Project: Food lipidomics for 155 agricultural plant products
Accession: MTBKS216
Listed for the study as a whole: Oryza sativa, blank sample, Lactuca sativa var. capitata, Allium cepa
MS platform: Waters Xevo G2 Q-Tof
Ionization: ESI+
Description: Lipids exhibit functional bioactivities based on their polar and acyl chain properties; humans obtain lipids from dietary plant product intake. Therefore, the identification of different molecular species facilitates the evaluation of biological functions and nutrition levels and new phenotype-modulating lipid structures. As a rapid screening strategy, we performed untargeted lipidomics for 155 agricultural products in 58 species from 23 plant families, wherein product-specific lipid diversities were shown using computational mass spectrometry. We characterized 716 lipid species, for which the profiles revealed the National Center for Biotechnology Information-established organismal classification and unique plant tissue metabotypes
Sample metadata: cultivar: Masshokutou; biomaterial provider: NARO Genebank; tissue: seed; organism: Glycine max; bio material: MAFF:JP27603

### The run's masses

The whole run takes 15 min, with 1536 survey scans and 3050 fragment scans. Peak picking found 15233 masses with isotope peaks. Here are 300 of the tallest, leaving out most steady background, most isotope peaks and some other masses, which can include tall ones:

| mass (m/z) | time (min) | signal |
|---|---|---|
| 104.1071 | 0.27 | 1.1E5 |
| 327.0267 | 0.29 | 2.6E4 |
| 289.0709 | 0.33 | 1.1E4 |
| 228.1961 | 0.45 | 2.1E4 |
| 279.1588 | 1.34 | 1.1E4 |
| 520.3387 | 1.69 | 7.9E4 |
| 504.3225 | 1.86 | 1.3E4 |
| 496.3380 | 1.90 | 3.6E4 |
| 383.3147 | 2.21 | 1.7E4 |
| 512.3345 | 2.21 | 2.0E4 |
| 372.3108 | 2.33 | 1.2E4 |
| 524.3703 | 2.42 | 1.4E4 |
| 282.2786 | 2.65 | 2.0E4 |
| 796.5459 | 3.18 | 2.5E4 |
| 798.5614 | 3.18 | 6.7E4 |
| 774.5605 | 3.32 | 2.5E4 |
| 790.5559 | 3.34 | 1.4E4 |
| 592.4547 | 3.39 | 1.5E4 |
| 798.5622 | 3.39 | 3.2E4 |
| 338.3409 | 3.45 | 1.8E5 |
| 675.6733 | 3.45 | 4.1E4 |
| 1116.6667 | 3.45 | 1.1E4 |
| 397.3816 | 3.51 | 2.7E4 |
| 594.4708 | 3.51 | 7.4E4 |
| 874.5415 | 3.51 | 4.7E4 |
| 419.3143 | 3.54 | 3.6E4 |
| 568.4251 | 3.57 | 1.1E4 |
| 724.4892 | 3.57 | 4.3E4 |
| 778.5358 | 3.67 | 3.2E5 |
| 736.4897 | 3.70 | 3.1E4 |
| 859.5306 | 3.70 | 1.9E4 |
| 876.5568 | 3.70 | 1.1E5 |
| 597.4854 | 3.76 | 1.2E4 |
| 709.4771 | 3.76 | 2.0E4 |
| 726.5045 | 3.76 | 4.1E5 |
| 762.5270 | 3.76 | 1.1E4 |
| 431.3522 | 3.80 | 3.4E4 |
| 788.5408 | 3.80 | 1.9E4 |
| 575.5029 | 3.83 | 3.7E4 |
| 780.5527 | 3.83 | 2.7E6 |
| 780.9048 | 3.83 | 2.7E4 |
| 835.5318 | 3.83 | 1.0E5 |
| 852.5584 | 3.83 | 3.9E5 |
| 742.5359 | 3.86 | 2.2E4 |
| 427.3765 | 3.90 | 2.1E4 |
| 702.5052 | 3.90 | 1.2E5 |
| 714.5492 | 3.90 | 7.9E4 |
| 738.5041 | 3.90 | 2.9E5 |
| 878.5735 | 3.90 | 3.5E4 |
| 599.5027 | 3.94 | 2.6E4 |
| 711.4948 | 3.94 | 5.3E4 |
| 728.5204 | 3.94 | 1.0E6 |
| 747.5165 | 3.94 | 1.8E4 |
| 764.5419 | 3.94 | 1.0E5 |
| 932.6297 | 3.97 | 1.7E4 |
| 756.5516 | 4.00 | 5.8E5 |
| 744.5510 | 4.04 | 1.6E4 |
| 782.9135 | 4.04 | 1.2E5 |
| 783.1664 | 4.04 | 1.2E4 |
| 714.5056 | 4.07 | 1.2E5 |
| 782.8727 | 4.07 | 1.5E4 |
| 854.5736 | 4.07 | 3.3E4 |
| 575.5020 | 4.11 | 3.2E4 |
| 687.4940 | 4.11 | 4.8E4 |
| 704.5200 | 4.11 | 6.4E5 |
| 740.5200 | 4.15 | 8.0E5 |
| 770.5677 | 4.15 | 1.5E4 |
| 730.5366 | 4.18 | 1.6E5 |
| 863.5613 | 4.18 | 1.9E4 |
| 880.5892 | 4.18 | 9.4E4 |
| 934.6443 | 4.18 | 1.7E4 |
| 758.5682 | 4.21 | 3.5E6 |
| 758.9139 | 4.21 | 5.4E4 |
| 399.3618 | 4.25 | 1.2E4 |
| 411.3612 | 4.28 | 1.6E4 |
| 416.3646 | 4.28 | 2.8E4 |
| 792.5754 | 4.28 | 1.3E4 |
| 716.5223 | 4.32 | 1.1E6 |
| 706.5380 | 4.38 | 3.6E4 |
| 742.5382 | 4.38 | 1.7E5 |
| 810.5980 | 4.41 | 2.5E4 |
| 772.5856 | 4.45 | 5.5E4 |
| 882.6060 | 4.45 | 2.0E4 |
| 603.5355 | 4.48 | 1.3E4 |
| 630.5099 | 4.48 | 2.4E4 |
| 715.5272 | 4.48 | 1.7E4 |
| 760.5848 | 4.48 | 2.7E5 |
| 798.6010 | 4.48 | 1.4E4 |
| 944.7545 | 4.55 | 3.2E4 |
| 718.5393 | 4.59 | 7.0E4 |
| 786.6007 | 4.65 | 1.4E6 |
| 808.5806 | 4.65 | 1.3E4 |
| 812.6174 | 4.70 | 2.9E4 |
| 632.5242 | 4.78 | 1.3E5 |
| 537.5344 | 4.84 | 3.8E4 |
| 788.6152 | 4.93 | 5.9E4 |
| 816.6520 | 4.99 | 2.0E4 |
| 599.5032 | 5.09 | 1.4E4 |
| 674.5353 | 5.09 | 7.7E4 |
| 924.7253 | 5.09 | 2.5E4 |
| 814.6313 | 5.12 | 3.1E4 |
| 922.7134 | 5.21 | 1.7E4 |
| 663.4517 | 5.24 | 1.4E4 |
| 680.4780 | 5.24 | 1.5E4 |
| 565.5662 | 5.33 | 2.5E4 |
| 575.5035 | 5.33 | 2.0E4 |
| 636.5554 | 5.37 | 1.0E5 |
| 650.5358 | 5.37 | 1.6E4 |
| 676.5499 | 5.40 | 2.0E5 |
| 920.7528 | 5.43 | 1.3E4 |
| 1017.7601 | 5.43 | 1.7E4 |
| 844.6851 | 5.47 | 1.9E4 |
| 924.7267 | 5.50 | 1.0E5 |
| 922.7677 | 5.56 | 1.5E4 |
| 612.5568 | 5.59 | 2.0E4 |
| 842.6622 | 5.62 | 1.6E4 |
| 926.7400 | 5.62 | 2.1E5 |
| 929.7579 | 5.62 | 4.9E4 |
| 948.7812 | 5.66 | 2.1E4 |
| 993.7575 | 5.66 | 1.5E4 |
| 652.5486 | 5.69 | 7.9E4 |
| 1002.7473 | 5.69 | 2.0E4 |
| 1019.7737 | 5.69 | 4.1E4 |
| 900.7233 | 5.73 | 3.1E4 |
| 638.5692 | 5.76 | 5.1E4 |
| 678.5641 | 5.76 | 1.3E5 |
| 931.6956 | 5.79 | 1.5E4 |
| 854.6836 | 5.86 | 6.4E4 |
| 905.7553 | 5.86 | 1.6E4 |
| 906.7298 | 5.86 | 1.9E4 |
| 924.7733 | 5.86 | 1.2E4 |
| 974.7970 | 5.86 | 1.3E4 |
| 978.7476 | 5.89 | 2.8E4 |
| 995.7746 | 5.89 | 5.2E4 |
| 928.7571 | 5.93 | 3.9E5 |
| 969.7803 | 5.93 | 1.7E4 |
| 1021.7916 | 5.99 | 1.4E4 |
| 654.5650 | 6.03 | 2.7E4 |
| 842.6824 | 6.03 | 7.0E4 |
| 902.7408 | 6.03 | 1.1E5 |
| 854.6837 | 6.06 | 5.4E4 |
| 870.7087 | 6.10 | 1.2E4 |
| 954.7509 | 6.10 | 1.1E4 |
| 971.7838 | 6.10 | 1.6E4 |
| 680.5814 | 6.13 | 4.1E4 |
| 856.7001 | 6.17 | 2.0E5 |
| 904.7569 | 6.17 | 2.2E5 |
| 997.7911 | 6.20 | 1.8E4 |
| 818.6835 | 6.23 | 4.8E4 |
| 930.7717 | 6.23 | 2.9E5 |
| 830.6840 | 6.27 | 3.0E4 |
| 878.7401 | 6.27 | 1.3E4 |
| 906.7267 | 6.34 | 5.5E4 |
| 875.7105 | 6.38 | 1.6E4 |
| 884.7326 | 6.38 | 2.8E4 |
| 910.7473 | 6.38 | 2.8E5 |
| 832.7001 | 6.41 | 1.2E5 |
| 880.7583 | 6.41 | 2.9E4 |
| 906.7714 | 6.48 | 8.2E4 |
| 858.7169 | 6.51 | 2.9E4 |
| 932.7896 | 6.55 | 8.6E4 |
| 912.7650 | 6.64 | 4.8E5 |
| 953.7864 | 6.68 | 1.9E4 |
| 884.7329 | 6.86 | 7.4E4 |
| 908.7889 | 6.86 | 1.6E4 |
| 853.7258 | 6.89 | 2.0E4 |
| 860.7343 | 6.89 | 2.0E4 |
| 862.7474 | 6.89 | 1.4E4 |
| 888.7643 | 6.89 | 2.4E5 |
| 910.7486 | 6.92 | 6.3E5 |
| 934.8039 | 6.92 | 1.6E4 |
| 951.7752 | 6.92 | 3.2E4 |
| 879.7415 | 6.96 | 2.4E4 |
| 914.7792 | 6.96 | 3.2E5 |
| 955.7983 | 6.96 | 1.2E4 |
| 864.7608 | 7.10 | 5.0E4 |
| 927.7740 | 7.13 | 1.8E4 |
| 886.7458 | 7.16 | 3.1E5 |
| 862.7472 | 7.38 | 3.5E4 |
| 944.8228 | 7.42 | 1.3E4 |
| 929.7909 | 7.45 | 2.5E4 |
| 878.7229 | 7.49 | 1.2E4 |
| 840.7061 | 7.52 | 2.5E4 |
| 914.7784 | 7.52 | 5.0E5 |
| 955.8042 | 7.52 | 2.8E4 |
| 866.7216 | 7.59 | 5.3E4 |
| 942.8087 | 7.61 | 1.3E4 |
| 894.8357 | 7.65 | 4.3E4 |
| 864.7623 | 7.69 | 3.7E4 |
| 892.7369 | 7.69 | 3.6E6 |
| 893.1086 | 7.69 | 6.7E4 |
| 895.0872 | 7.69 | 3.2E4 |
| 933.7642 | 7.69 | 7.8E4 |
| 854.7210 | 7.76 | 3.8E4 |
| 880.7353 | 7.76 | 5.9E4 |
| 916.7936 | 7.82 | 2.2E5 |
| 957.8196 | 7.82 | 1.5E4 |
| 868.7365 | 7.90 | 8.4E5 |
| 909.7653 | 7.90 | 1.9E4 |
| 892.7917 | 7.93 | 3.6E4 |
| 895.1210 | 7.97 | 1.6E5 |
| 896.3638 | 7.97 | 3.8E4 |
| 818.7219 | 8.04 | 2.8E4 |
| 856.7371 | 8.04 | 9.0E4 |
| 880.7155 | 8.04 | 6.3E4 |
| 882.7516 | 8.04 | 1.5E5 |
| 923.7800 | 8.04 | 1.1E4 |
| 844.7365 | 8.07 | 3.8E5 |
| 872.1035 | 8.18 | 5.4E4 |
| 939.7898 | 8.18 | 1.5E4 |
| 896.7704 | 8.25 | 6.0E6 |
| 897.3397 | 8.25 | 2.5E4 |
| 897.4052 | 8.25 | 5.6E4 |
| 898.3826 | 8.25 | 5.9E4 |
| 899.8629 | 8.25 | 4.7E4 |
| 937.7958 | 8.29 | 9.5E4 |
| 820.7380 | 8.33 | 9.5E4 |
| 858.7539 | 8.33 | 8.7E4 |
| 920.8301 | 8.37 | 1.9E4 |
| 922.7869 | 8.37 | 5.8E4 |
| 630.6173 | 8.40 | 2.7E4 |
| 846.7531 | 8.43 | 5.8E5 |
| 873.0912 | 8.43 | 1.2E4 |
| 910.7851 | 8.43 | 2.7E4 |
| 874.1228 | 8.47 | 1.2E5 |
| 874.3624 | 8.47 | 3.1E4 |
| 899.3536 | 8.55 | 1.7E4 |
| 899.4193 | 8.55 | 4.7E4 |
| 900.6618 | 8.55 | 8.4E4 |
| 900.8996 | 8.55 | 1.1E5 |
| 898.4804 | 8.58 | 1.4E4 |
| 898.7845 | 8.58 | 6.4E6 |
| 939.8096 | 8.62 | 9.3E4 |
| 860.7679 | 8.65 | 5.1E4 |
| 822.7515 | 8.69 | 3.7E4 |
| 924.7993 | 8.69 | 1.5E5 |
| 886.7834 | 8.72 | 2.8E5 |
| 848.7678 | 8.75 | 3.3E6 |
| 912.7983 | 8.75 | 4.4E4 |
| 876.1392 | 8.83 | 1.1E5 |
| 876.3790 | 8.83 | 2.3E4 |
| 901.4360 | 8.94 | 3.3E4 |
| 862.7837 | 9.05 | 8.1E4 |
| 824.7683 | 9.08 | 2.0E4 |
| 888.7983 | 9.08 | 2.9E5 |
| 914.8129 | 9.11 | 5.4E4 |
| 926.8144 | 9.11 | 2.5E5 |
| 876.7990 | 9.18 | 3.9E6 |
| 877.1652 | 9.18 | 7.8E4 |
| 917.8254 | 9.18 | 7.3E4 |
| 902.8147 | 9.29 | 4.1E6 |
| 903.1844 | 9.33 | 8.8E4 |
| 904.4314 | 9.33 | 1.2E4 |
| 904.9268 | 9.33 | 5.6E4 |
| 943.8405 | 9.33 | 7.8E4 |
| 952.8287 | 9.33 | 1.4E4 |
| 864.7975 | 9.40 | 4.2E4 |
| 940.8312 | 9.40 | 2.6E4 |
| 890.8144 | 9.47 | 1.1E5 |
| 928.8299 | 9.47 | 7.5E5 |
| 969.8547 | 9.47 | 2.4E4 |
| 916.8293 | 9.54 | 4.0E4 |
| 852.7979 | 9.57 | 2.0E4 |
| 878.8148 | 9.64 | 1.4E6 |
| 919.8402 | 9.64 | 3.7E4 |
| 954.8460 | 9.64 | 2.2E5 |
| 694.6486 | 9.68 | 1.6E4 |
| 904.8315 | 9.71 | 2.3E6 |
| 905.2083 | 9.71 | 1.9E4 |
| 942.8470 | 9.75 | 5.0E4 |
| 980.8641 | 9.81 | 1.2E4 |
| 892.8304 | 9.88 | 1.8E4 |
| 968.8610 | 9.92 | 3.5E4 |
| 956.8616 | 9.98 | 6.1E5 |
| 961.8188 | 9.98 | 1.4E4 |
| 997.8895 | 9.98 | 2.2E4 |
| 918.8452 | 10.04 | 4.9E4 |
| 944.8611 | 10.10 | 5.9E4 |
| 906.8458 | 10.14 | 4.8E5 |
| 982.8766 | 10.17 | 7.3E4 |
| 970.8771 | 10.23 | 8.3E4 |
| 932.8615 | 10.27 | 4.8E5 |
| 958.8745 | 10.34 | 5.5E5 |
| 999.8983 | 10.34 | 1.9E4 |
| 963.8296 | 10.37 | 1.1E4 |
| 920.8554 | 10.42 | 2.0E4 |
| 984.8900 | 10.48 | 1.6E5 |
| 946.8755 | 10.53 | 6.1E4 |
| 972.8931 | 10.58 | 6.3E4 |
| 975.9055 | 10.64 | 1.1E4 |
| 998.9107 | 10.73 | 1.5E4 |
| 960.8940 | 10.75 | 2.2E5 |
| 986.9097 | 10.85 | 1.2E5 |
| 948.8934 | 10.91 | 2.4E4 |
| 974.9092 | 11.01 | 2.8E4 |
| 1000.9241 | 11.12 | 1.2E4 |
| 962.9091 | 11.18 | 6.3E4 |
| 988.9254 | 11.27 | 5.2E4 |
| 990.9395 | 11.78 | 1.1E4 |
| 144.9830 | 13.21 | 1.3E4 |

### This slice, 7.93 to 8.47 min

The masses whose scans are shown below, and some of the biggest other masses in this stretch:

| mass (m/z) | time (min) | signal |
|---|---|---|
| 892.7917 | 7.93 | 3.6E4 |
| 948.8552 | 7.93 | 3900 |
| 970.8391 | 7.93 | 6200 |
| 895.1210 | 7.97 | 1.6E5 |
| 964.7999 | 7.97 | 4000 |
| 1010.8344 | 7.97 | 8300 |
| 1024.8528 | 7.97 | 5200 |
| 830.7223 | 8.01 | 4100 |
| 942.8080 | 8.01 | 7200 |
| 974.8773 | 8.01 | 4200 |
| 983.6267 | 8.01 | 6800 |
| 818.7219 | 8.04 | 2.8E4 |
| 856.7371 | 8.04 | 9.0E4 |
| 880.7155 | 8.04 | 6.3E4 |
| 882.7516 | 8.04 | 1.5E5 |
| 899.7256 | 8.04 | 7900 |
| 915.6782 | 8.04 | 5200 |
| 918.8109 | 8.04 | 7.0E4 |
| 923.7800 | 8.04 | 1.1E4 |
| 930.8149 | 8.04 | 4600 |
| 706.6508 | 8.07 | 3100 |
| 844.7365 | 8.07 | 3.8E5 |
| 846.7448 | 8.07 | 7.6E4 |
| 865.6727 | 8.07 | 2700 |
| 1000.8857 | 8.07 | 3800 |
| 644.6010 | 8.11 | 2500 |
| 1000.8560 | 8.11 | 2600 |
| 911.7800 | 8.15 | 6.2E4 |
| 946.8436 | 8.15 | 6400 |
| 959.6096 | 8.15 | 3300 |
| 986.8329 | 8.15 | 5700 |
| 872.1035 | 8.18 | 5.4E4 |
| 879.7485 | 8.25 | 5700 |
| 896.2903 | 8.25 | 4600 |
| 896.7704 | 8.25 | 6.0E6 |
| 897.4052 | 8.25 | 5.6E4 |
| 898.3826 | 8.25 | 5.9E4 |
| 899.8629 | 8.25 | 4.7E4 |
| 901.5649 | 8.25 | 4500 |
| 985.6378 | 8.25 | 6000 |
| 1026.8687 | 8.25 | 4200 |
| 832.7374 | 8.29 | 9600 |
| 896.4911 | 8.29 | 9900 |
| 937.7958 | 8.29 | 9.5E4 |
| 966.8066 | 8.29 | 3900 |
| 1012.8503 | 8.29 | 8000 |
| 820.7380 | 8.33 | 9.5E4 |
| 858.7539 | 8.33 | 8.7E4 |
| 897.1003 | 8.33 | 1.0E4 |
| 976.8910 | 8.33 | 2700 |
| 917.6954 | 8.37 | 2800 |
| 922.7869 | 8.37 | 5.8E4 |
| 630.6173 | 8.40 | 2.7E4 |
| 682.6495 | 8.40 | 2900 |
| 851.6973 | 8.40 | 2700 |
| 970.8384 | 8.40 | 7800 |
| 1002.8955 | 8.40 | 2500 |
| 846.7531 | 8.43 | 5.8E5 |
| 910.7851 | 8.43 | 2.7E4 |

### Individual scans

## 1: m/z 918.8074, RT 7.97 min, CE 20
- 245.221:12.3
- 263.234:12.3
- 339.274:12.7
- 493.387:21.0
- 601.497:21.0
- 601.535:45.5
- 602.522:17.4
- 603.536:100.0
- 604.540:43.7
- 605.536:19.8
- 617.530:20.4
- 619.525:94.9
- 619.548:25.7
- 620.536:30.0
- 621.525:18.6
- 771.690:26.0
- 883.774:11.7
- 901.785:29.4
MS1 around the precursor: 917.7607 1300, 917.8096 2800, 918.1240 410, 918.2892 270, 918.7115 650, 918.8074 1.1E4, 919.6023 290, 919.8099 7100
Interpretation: Tentative composition C57H108NO7+.
Peak assignments: m/z 493.387 C30H53O5+ | m/z 603.536 C39H71O4+ | m/z 605.536 C35H73O7+ | m/z 619.548 C36H75O7+ | m/z 620.536 C39H72O5+• | m/z 771.690 C50H91O5+ | m/z 883.774 C57H103O6+ loss of H2O + NH3 | m/z 901.785 C57H105O7+ loss of NH3

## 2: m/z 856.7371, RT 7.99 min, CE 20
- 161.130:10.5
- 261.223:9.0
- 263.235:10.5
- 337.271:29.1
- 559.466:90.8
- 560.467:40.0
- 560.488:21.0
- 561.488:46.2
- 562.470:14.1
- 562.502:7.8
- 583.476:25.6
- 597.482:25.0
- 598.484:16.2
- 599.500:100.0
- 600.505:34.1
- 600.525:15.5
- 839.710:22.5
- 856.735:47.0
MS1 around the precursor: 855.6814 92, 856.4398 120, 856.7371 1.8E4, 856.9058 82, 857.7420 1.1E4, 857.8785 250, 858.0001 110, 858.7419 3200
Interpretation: Ion formula C54H98NO6+; adduct and structure open. This scan alone may not settle the call.

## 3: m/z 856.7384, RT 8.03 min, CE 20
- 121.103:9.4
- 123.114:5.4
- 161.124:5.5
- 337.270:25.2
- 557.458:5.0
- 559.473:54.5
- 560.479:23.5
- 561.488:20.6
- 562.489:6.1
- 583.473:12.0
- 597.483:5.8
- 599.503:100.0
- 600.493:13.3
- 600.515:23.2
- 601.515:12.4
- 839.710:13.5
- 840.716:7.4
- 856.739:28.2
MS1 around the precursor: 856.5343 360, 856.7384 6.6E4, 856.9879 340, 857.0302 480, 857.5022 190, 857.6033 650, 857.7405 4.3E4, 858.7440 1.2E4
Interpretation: [M+NH4]+ of TG 51:5, C54H94O6 (rule-based lipid annotation). Sum composition; the individual chains are not resolved.
Peak assignments: m/z 557.458 C36H61O4+ | m/z 559.473 C36H63O4+ | m/z 561.488 C36H65O4+ | m/z 583.473 C38H63O4+ | m/z 599.503 C39H67O4+ | m/z 600.515 C39H68O4+• | m/z 839.710 C54H95O6+ loss of NH3 | m/z 856.739 C54H98NO6+ precursor

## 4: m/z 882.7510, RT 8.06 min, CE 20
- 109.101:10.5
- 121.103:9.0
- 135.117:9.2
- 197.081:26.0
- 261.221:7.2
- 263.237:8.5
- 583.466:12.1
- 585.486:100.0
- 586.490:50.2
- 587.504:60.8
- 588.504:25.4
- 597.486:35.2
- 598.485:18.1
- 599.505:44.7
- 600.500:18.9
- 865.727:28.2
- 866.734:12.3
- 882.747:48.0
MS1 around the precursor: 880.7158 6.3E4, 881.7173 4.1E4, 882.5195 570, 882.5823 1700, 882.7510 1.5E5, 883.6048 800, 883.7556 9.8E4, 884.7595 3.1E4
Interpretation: Level 3: TG 53:6 | C56H96O6 | [M+NH4]+. Only the total of carbons and double bonds is known.
Peak assignments: m/z 109.101 C8H13+ | m/z 135.117 C10H15+ | m/z 197.081 C10H13O4+ | m/z 261.221 C18H29O+ | m/z 263.237 C18H31O+ | m/z 585.486 C38H65O4+ | m/z 587.504 C38H67O4+ | m/z 597.486 C39H65O4+ | m/z 598.485 C38H64NO4+ | m/z 599.505 C39H67O4+ | m/z 600.500 C38H66NO4+ | m/z 865.727 C56H97O6+ loss of NH3 | m/z 866.734 C56H98O6+• | m/z 882.747 C56H100NO6+ precursor

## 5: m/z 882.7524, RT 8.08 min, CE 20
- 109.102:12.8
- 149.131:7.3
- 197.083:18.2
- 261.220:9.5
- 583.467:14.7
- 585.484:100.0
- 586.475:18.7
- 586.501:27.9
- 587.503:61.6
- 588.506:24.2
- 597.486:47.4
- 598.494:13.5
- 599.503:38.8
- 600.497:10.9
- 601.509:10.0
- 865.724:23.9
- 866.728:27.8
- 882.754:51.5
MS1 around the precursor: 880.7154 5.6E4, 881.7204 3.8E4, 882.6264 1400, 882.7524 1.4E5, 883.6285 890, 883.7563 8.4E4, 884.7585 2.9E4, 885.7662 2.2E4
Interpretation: Ion formula C56H100NO6+; adduct and structure open. Likely class: Glycerolipids.
Peak assignments: m/z 109.102 C8H13+ | m/z 197.083 C13H11NO+• | m/z 587.503 C38H67O4+ | m/z 597.486 C39H65O4+ | m/z 598.494 C39H66O4+• | m/z 599.503 C39H67O4+ | m/z 600.497 C38H66NO4+ | m/z 865.724 C56H97O6+ loss of NH3 | m/z 866.728 C55H96NO6+ loss of CH4 | m/z 882.754 C56H100NO6+ precursor

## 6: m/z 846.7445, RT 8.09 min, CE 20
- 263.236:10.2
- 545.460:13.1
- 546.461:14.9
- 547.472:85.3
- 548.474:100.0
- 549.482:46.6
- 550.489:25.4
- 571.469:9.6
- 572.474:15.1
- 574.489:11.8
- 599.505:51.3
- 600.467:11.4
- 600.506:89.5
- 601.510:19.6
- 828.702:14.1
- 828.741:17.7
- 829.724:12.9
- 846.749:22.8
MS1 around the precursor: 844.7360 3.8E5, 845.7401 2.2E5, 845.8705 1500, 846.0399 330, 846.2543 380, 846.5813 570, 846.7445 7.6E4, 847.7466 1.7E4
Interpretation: Ion formula C53H98NO6+; adduct and structure open. The selected precursor is its M+2 isotope peak.

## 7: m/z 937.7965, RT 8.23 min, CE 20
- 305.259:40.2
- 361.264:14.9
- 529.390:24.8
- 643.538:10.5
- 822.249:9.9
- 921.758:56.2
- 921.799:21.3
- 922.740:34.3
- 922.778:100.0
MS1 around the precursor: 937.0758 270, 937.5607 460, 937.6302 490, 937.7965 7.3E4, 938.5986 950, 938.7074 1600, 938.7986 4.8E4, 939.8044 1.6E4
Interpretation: Ion formula C59H105N2O6+; adduct and structure open. This ion alone may not settle the call.
Peak assignments: m/z 305.259 C19H33N2O+ | m/z 361.264 C25H33N2+ | m/z 529.390 C33H53O5+ | m/z 643.538 C40H71N2O4+ | m/z 922.778 C58H102N2O6+•

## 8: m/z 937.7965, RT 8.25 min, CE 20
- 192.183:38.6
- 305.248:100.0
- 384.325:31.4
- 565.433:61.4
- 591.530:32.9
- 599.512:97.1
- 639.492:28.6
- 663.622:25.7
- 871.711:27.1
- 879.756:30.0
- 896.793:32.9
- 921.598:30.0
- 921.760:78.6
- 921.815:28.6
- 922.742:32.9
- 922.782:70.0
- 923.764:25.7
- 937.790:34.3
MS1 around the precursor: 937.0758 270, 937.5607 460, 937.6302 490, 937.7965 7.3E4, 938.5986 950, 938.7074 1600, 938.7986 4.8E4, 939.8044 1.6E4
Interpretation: Ion formula C59H105N2O6+; adduct and structure open. This ion alone may not settle the call.
Peak assignments: m/z 305.248 C20H33O2+ | m/z 384.325 C26H42NO+ | m/z 565.433 C33H59NO6+• | m/z 591.530 C33H71N2O6+ | m/z 663.622 C45H79N2O+ | m/z 879.756 C56H99N2O5+ loss of C3H6O | m/z 896.793 C57H104N2O5+• | m/z 937.790 C59H105N2O6+ precursor

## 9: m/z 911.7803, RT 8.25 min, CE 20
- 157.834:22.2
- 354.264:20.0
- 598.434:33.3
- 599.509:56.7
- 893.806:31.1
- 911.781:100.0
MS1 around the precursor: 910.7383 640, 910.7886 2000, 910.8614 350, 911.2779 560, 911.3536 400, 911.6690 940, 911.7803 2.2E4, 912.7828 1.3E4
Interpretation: Ion formula C57H103N2O6+; adduct and structure open. This ion alone may not settle the call.
Peak assignments: m/z 354.264 C20H36NO4+ | m/z 598.434 C36H58N2O5+• | m/z 911.781 C57H103N2O6+ precursor

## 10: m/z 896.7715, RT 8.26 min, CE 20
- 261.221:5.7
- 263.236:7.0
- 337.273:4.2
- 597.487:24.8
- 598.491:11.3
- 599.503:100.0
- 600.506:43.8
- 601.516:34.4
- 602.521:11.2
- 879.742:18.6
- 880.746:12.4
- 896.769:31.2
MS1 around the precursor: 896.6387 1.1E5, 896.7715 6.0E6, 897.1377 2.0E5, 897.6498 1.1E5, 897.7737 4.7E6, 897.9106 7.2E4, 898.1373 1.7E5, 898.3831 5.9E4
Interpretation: triacylglycerol; TG 54:6; C57H98O6; [M+NH4]+.
Peak assignments: m/z 261.221 C18H29O+ | m/z 263.236 C18H31O+ | m/z 337.273 C21H37O3+ | m/z 597.487 C39H65O4+ | m/z 599.503 C39H67O4+ | m/z 601.516 C39H69O4+ | m/z 879.742 C57H99O6+ loss of NH3 | m/z 896.769 C57H102NO6+ precursor

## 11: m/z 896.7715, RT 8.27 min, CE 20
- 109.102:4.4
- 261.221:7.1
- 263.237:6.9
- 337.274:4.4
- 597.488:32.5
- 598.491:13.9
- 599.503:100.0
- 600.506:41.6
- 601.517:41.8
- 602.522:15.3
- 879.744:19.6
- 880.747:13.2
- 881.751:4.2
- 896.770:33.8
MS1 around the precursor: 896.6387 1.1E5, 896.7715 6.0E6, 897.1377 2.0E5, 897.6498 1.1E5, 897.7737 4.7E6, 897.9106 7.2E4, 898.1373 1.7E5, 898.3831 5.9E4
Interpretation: Lipid: TG 54:6 (C57H98O6, [M+NH4]+). Sum composition; the individual chains are not resolved.
Peak assignments: m/z 109.102 C8H13+ | m/z 261.221 C18H29O+ | m/z 263.237 C18H31O+ | m/z 337.274 C21H37O3+ | m/z 597.488 C39H65O4+ | m/z 599.503 C39H67O4+ | m/z 601.517 C39H69O4+ | m/z 879.744 C57H99O6+ loss of NH3 | m/z 880.747 C57H100O6+• | m/z 896.770 C57H102NO6+ precursor

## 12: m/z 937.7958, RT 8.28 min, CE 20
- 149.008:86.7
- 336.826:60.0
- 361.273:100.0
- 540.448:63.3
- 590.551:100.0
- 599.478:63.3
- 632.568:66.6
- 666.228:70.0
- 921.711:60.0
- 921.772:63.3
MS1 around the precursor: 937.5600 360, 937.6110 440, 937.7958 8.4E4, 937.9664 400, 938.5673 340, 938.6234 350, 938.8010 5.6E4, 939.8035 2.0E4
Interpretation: Ion formula C59H105N2O6+; adduct and structure open. This ion alone may not settle the call.
Peak assignments: m/z 149.008 C4H5O6+ | m/z 361.273 C23H37O3+ | m/z 590.551 C38H72NO3+ | m/z 599.478 C37H63N2O4+

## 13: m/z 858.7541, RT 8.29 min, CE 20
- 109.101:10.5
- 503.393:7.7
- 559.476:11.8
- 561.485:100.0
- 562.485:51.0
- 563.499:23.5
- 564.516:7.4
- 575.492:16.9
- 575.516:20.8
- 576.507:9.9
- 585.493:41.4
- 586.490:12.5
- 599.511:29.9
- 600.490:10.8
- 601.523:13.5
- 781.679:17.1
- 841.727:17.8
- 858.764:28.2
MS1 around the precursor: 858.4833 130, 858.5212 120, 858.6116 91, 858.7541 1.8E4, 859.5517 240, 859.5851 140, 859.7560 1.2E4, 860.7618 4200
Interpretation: Ion formula C54H100NO6+; adduct and structure open.
Peak assignments: m/z 109.101 C8H13+ | m/z 561.485 C36H65O4+ | m/z 562.485 C35H64NO4+ | m/z 575.492 C36H65NO4+• | m/z 841.727 C54H97O6+ loss of NH3 | m/z 858.764 C54H100NO6+ precursor

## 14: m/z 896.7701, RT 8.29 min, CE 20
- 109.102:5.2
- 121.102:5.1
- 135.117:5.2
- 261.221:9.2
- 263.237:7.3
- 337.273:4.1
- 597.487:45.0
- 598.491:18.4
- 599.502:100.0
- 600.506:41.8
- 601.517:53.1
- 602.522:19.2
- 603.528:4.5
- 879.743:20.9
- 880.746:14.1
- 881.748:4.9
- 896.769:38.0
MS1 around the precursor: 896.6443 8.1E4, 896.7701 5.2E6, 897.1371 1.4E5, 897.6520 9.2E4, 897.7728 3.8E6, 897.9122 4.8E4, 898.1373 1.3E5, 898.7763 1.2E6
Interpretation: [M+NH4]+ of TG 54:6, C57H98O6 (rule-based lipid annotation). Sum composition; the individual chains are not resolved.
Peak assignments: m/z 109.102 C8H13+ | m/z 121.102 C9H13+ | m/z 135.117 C10H15+ | m/z 261.221 C18H29O+ | m/z 263.237 C18H31O+ | m/z 337.273 C21H37O3+ | m/z 597.487 C39H65O4+ | m/z 599.502 C39H67O4+ | m/z 601.517 C39H69O4+ | m/z 879.743 C57H99O6+ loss of NH3 | m/z 880.746 C57H100O6+• | m/z 896.769 C57H102NO6+ precursor

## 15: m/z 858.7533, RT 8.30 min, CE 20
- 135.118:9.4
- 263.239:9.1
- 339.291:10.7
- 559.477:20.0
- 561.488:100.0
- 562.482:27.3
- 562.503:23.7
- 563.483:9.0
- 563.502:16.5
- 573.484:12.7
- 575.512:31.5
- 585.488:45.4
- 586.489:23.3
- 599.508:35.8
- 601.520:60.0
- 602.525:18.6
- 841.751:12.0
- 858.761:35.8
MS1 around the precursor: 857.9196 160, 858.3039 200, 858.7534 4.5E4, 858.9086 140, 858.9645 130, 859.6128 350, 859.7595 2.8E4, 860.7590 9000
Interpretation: Ion formula C54H100NO6+; adduct and structure open. Likely class: Glycerolipids.
Peak assignments: m/z 263.239 C18H31O+ | m/z 339.291 C21H39O3+ | m/z 561.488 C36H65O4+ | m/z 562.482 C35H64NO4+ | m/z 562.503 C32H68NO6+ | m/z 563.502 C36H67O4+ | m/z 585.488 C38H65O4+ | m/z 601.520 C39H69O4+ | m/z 841.751 C54H99NO5+• | m/z 858.761 C54H100NO6+ precursor

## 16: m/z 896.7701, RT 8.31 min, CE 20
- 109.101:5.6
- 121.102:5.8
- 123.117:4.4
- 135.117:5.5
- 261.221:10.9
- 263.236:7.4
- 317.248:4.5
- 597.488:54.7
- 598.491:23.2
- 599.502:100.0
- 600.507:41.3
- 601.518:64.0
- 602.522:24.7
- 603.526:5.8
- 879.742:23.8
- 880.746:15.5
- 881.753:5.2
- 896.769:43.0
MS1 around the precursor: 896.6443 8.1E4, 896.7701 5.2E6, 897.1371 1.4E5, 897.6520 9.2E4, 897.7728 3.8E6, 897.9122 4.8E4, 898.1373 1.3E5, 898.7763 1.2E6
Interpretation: Lipid: TG 54:6 (C57H98O6, [M+NH4]+). Only the total of carbons and double bonds is known.
Peak assignments: m/z 109.101 C8H13+ | m/z 121.102 C9H13+ | m/z 123.117 C9H15+ | m/z 135.117 C10H15+ | m/z 261.221 C18H29O+ | m/z 263.236 C18H31O+ | m/z 317.248 C21H33O2+ | m/z 597.488 C39H65O4+ | m/z 599.502 C39H67O4+ | m/z 601.518 C39H69O4+ | m/z 879.742 C57H99O6+ loss of NH3 | m/z 880.746 C57H100O6+• | m/z 896.769 C57H102NO6+ precursor

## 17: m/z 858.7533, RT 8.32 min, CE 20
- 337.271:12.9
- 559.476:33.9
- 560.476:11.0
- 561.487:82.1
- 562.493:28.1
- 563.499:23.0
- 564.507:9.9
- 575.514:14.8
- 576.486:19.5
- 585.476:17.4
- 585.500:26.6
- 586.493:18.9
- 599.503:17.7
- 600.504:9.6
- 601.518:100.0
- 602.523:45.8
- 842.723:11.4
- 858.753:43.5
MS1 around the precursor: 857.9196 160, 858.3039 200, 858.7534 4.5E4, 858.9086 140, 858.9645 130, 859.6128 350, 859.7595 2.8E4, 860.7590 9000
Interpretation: Ion formula C54H100NO6+; adduct and structure open.
Peak assignments: m/z 561.487 C36H65O4+ | m/z 585.476 C37H63NO4+• | m/z 586.493 C38H66O4+• | m/z 599.503 C39H67O4+ | m/z 601.518 C39H69O4+ | m/z 842.723 C53H96NO6+ loss of CH4 | m/z 858.753 C54H100NO6+ precursor

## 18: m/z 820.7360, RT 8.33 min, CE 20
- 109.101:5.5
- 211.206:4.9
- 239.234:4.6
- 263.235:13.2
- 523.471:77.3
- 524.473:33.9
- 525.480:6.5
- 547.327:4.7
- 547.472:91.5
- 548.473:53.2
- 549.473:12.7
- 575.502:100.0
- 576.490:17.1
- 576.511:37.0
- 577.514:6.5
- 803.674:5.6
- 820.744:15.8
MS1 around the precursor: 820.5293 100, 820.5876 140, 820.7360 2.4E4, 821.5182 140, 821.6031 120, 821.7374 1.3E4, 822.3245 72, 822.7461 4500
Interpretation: [M+NH4]+ of TG 48:2, C51H94O6 (rule-based lipid annotation).
Peak assignments: m/z 109.101 C8H13+ | m/z 211.206 C14H27O+ | m/z 523.471 C33H63O4+ | m/z 547.472 C35H63O4+ | m/z 549.473 C34H63NO4+• | m/z 575.502 C37H67O4+ | m/z 576.511 C37H68O4+• | m/z 820.744 C51H98NO6+ precursor

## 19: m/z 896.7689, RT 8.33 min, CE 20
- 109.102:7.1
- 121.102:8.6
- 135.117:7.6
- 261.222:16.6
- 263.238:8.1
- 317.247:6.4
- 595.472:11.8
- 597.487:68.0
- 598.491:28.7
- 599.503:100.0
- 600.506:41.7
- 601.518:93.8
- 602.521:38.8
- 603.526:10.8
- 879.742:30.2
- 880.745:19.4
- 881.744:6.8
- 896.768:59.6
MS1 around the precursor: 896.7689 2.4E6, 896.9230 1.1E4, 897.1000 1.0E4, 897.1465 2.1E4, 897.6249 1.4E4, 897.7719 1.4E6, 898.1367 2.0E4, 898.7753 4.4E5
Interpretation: Level 3: TG 54:6 | C57H98O6 | [M+NH4]+. Only the total of carbons and double bonds is known.
Peak assignments: m/z 109.102 C8H13+ | m/z 121.102 C9H13+ | m/z 135.117 C10H15+ | m/z 261.222 C18H29O+ | m/z 263.238 C18H31O+ | m/z 317.247 C21H33O2+ | m/z 595.472 C39H63O4+ | m/z 597.487 C39H65O4+ | m/z 599.503 C39H67O4+ | m/z 601.518 C39H69O4+ | m/z 879.742 C57H99O6+ loss of NH3 | m/z 896.768 C57H102NO6+ precursor

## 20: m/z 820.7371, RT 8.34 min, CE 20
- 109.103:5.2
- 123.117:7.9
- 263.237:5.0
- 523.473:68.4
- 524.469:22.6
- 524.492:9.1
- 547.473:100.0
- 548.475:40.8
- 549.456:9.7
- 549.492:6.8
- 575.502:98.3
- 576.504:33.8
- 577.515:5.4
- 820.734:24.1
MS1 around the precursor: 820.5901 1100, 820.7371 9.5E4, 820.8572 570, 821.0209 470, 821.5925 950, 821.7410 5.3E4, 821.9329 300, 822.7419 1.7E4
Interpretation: Ion formula C51H98NO6+; adduct and structure open.
Peak assignments: m/z 123.117 C9H15+ | m/z 263.237 C18H31O+ | m/z 523.473 C33H63O4+ | m/z 524.469 C32H62NO4+ | m/z 547.473 C35H63O4+ | m/z 575.502 C37H67O4+ | m/z 820.734 C51H98NO6+ precursor

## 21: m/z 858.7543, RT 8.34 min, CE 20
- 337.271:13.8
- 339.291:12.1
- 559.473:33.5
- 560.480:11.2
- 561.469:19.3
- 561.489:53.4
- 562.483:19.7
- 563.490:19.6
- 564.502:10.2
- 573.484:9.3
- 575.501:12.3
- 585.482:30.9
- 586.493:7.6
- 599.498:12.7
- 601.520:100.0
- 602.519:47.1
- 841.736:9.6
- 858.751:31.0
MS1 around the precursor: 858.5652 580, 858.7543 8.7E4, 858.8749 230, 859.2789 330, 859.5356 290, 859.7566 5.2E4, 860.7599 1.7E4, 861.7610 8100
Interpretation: Lipid: TG 51:4 (C54H96O6, [M+NH4]+).
Peak assignments: m/z 339.291 C21H39O3+ | m/z 559.473 C36H63O4+ | m/z 560.480 C36H64O4+• | m/z 561.489 C36H65O4+ | m/z 562.483 C35H64NO4+ | m/z 563.490 C35H65NO4+• | m/z 575.501 C37H67O4+ | m/z 601.520 C39H69O4+ | m/z 858.751 C54H100NO6+ precursor

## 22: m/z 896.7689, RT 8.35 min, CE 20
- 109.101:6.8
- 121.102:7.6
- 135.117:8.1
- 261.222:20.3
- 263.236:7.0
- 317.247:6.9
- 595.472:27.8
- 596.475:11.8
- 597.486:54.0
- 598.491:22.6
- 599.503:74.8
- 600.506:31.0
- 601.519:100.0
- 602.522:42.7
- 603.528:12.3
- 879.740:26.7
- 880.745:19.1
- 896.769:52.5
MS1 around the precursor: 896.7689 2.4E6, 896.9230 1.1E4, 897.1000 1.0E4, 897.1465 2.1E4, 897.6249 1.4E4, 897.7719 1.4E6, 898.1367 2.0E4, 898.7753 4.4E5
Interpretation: [M+NH4]+ of TG 54:6, C57H98O6 (rule-based lipid annotation).
Peak assignments: m/z 109.101 C8H13+ | m/z 121.102 C9H13+ | m/z 135.117 C10H15+ | m/z 261.222 C18H29O+ | m/z 263.236 C18H31O+ | m/z 317.247 C21H33O2+ | m/z 595.472 C39H63O4+ | m/z 597.486 C39H65O4+ | m/z 599.503 C39H67O4+ | m/z 601.519 C39H69O4+ | m/z 879.740 C57H99O6+ loss of NH3 | m/z 896.769 C57H102NO6+ precursor

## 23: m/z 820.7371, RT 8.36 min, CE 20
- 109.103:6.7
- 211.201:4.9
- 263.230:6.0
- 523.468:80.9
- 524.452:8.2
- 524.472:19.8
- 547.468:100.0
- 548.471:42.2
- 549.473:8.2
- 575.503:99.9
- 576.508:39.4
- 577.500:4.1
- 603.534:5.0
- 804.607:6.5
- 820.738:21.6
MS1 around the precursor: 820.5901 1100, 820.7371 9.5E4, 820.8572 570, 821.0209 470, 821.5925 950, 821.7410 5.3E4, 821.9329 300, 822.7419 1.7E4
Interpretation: Level 3: TG 48:2 | C51H94O6 | [M+NH4]+. Sum composition; the individual chains are not resolved.
Peak assignments: m/z 575.503 C37H67O4+ | m/z 603.534 C39H71O4+ | m/z 820.738 C51H98NO6+ precursor

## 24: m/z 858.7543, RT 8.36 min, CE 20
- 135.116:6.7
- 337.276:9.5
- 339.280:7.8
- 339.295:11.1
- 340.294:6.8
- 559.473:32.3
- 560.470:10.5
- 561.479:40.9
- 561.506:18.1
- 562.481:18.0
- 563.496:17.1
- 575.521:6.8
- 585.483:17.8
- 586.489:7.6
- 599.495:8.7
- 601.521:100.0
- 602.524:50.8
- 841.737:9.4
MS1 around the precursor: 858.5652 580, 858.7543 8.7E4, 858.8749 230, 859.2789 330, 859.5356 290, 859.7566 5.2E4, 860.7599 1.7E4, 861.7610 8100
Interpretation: Ion C54H100NO6+, likely [M+NH4]+ of C54H96O6; structure open.
Peak assignments: m/z 559.473 C36H63O4+ | m/z 560.470 C35H62NO4+ | m/z 561.506 C33H69O6+ | m/z 601.521 C39H69O4+ | m/z 602.524 C39H70O4+•

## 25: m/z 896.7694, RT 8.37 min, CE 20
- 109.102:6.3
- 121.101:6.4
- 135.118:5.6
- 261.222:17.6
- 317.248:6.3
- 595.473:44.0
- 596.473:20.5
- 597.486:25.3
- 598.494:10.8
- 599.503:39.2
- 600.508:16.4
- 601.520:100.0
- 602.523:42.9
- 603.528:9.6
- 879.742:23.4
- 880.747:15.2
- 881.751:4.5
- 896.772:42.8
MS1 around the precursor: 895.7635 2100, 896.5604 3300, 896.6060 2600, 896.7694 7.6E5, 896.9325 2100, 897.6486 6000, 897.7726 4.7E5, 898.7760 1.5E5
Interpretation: Level 3: TG 54:6 | C57H98O6 | [M+NH4]+.
Peak assignments: m/z 109.102 C8H13+ | m/z 121.101 C9H13+ | m/z 135.118 C10H15+ | m/z 261.222 C18H29O+ | m/z 317.248 C21H33O2+ | m/z 595.473 C39H63O4+ | m/z 597.486 C39H65O4+ | m/z 598.494 C39H66O4+• | m/z 599.503 C39H67O4+ | m/z 601.520 C39H69O4+ | m/z 879.742 C57H99O6+ loss of NH3 | m/z 880.747 C57H100O6+• | m/z 896.772 C57H102NO6+ precursor

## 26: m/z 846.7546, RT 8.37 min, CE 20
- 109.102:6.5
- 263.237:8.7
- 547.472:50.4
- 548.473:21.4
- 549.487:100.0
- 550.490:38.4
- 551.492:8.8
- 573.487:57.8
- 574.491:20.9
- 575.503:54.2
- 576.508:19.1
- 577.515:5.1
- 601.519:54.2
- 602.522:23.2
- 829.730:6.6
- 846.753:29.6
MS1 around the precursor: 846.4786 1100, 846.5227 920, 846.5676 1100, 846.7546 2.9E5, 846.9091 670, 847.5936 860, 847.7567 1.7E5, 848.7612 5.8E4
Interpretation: Level 3: TG 50:3 | C53H96O6 | [M+NH4]+. Sum composition; the individual chains are not resolved.
Peak assignments: m/z 109.102 C8H13+ | m/z 263.237 C18H31O+ | m/z 547.472 C35H63O4+ | m/z 549.487 C35H65O4+ | m/z 573.487 C37H65O4+ | m/z 575.503 C37H67O4+ | m/z 601.519 C39H69O4+ | m/z 829.730 C53H97O6+ loss of NH3 | m/z 846.753 C53H100NO6+ precursor

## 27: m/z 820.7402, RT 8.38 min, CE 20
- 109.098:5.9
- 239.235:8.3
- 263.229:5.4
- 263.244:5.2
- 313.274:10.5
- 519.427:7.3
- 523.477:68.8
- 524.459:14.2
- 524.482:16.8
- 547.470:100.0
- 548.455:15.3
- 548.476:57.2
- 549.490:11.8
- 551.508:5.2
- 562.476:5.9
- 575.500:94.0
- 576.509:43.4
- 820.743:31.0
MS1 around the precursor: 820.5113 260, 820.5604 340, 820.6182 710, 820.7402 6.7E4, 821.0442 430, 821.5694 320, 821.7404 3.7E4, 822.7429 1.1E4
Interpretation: triacylglycerol; TG 48:2; C51H94O6; [M+NH4]+.
Peak assignments: m/z 313.274 C19H37O3+ | m/z 547.470 C35H63O4+ | m/z 549.490 C35H65O4+ | m/z 576.509 C37H68O4+• | m/z 820.743 C51H98NO6+ precursor

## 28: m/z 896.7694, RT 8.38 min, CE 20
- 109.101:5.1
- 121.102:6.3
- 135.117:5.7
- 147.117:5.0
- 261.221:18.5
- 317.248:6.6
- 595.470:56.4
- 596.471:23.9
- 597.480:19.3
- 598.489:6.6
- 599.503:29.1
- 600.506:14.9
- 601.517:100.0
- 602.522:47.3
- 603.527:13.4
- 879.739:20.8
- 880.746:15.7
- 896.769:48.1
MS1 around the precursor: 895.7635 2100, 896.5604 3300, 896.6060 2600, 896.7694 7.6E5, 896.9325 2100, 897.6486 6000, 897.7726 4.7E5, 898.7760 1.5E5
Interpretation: Ion formula C57H102NO6+; adduct and structure open.
Peak assignments: m/z 109.101 C8H13+ | m/z 121.102 C9H13+ | m/z 135.117 C10H15+ | m/z 147.117 C11H15+ | m/z 261.221 C18H29O+ | m/z 317.248 C21H33O2+ | m/z 595.470 C39H63O4+ | m/z 599.503 C39H67O4+ | m/z 601.517 C39H69O4+ | m/z 879.739 C57H99O6+ loss of NH3 | m/z 896.769 C57H102NO6+ precursor

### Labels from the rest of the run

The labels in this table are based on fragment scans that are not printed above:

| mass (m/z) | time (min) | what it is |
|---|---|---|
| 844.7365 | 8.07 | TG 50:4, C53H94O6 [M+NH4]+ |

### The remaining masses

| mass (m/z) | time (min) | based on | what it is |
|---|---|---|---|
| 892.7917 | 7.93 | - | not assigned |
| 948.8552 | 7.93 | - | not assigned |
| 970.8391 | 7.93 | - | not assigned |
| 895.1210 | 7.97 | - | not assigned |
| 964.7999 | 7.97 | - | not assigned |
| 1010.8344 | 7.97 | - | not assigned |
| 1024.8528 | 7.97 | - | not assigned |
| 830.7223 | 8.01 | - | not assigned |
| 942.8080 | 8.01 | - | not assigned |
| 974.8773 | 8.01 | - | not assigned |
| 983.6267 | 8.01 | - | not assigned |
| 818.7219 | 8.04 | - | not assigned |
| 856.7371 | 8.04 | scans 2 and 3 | TG 51:5, C54H94O6 [M+NH4]+ |
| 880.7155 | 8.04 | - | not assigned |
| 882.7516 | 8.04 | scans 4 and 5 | TG 53:6, C56H96O6 [M+NH4]+ |
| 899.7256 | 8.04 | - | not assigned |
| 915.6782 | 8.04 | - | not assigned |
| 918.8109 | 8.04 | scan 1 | tentatively C57H108NO7+ |
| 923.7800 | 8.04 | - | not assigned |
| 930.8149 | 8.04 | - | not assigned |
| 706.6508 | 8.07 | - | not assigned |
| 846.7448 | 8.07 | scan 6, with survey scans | probably an isotope peak of 844.7365 |
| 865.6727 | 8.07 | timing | probably [M+K]+ of the molecule that gives 844.7365 (TG 50:4) |
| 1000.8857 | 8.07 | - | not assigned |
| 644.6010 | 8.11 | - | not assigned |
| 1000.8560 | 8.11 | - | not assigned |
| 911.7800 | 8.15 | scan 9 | probably C57H103N2O6+ |
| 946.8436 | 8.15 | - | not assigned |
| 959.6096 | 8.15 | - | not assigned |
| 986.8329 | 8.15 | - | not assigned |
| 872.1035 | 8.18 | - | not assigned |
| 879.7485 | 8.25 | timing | probably [M+H]+ of the molecule that gives 896.7704 (TG 54:6) |
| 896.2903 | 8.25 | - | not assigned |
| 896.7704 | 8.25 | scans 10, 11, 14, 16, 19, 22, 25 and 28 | TG 54:6, C57H98O6 [M+NH4]+ |
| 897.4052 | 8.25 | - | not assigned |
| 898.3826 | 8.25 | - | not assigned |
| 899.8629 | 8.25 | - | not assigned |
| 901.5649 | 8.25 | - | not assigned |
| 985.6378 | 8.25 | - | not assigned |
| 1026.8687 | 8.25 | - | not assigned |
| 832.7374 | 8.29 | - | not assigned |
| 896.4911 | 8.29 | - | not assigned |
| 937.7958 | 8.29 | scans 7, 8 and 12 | probably C59H105N2O6+ |
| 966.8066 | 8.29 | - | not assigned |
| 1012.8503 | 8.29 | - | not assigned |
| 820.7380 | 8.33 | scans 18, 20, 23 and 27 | TG 48:2, C51H94O6 [M+NH4]+ |
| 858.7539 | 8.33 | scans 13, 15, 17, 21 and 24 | TG 51:4, C54H96O6 [M+NH4]+ |
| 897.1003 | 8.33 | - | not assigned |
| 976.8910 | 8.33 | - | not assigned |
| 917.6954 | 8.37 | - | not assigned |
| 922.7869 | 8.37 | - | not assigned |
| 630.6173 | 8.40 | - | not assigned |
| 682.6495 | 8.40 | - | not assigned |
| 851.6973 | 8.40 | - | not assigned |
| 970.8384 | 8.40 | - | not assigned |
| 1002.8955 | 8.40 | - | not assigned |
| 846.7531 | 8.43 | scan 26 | TG 50:3, C53H96O6 [M+NH4]+ |
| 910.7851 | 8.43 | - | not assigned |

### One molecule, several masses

- At 8.07 min, 2 masses probably come from one molecule, TG 50:4 (C53H94O6): 844.7365 [M+NH4]+ and 865.6727 [M+K]+.
- At 8.25 min, 2 masses probably come from one molecule, TG 54:6 (C57H98O6): 896.7704 [M+NH4]+ and 879.7485 [M+H]+.